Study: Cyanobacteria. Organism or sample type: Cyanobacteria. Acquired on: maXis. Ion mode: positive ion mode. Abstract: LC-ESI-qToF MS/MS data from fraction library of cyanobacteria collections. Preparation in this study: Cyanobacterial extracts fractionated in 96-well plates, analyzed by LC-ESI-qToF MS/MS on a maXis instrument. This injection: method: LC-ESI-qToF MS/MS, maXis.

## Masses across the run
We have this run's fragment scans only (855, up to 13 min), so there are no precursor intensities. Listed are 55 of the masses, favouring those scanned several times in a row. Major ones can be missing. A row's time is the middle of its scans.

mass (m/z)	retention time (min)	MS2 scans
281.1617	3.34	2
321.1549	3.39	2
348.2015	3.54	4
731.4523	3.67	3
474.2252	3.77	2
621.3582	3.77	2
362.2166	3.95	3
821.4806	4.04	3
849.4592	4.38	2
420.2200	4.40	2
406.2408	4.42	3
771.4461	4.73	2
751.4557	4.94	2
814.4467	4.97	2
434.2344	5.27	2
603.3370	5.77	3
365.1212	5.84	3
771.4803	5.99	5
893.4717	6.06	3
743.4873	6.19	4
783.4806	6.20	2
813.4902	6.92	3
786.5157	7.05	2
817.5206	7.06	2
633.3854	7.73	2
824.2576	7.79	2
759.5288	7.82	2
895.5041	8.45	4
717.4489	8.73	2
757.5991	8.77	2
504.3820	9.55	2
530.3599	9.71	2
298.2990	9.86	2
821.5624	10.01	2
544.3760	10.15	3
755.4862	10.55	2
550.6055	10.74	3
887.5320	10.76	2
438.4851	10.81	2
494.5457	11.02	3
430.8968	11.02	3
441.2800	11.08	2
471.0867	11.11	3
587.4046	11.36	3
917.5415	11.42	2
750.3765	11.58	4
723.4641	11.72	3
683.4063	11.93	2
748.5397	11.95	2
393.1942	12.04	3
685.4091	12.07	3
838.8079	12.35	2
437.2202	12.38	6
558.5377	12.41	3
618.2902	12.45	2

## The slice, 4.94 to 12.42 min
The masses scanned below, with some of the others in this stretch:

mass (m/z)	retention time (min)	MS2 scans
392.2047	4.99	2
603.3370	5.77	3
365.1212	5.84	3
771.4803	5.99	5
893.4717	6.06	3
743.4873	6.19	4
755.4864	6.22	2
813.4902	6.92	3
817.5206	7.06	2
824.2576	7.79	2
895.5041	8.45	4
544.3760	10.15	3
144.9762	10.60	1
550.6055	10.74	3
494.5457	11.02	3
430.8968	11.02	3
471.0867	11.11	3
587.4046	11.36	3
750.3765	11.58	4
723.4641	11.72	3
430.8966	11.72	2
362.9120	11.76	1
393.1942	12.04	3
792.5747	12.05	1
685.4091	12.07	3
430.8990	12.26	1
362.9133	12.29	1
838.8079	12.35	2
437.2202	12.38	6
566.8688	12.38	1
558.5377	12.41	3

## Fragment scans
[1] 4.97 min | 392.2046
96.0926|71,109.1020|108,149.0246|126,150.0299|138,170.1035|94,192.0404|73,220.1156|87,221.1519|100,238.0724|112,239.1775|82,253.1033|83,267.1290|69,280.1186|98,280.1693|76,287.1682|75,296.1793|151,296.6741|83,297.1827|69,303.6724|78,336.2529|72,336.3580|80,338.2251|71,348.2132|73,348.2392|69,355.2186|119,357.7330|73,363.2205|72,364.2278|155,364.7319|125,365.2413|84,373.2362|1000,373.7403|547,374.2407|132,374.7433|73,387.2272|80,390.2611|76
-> Tentative composition C21H30NO6+. This spectrum alone may not be enough to confirm it.

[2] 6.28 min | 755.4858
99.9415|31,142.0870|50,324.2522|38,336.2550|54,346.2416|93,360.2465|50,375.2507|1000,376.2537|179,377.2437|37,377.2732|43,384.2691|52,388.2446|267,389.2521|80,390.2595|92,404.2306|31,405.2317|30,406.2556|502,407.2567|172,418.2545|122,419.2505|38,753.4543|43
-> Peaks explained: 389.2521 C20H37O7+, 375.2507 C23H35O4+. Tentative composition C41H72O10P+. Confidence 0.56.

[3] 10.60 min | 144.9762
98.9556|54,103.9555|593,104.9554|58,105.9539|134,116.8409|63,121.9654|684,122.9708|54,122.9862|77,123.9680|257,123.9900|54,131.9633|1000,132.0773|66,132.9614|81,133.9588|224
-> Reads as inorganic or metal-containing ion. Confidence 0.80.

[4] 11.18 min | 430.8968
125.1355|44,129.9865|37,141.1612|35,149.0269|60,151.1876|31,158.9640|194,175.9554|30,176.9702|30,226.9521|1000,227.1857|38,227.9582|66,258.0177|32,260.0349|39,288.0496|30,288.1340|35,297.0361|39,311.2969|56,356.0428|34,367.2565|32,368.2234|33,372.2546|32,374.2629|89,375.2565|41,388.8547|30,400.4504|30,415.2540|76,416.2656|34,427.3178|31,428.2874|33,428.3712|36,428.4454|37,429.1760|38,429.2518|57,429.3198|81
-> Reads as inorganic or metal-containing ion. This scan alone may not settle the call. Confidence 0.65.

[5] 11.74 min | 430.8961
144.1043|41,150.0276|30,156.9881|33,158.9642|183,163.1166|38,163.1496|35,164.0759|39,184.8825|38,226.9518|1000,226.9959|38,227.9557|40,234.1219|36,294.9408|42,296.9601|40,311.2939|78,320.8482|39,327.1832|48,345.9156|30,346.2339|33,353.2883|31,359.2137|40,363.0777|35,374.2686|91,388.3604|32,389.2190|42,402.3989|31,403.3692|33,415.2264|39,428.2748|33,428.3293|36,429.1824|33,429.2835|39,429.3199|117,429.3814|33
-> Reads as inorganic or metal-containing ion. This scan alone may not settle the call. Confidence 0.71.

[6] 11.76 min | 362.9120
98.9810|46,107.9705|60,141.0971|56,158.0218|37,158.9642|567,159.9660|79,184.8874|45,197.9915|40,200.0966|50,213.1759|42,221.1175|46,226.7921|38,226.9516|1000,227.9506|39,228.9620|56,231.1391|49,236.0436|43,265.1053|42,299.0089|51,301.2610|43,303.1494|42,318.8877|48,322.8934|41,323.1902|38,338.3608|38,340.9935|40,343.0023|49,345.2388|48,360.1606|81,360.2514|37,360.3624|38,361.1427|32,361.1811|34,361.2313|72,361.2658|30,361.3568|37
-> Reads as inorganic or metal-containing ion. Confidence 0.80.

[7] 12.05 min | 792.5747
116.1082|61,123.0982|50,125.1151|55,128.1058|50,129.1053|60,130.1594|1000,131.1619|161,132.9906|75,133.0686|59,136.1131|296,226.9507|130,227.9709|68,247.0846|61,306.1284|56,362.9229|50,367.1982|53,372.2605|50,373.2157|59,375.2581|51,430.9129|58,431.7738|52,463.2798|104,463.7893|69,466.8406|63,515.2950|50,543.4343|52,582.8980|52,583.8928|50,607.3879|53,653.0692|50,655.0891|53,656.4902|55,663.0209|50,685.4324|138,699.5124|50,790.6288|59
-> Fragment formulas: 463.2798 C23H44O7P+, 136.1131 C9H14N+, 130.1594 C8H20N+. Tentative composition C42H83NO10P+. Confidence 0.66.

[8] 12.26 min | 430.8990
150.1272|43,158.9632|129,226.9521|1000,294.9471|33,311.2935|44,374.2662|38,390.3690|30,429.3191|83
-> Reads as inorganic or metal-containing ion. This scan alone may not settle the call. Confidence 0.60.

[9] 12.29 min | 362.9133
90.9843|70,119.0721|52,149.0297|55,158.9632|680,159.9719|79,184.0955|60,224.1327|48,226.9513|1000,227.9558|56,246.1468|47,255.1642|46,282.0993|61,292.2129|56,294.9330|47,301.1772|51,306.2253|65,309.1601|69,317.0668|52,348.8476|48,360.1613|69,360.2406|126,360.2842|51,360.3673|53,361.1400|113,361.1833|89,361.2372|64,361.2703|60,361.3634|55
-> Reads as inorganic or metal-containing ion. Confidence 0.80.

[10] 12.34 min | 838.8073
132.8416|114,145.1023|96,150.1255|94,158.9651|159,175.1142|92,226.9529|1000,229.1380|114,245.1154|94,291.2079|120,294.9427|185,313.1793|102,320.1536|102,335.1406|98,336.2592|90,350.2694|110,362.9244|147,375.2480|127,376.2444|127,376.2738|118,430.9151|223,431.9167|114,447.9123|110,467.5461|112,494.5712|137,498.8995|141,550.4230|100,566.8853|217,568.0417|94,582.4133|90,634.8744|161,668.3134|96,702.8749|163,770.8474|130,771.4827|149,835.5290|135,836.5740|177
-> Reads as salt cluster ion (C9H11N2O25Na11K+). This scan alone may not settle the call. Confidence 0.66.

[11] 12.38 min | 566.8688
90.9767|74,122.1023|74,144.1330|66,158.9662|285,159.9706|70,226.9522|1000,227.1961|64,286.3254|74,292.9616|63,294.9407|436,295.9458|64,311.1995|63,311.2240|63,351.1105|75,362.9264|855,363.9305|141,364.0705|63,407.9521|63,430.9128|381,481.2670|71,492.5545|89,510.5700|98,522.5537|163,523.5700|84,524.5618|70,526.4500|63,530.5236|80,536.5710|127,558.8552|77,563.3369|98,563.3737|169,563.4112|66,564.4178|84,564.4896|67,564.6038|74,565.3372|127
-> Reads as inorganic or metal-containing ion. This scan alone may not settle the call. Confidence 0.57.

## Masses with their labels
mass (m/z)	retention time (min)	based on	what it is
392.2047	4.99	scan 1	tentatively C21H30NO6+
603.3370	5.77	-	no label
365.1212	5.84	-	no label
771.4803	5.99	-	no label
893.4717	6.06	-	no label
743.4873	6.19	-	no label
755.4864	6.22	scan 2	tentatively C41H72O10P+
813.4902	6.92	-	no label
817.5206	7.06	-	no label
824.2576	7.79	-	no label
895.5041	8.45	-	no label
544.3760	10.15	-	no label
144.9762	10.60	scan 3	probably an inorganic or metal-containing ion
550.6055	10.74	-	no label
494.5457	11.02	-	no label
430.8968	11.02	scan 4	probably an inorganic or metal-containing ion
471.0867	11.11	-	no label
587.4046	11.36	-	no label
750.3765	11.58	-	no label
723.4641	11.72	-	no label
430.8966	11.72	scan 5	probably an inorganic or metal-containing ion
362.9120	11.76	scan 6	probably an inorganic or metal-containing ion
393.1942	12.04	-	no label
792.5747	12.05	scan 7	tentatively C42H83NO10P+
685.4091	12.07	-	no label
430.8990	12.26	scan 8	probably an inorganic or metal-containing ion
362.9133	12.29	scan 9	probably an inorganic or metal-containing ion
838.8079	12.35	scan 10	probably a salt cluster ion
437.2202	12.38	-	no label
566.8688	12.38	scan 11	probably an inorganic or metal-containing ion
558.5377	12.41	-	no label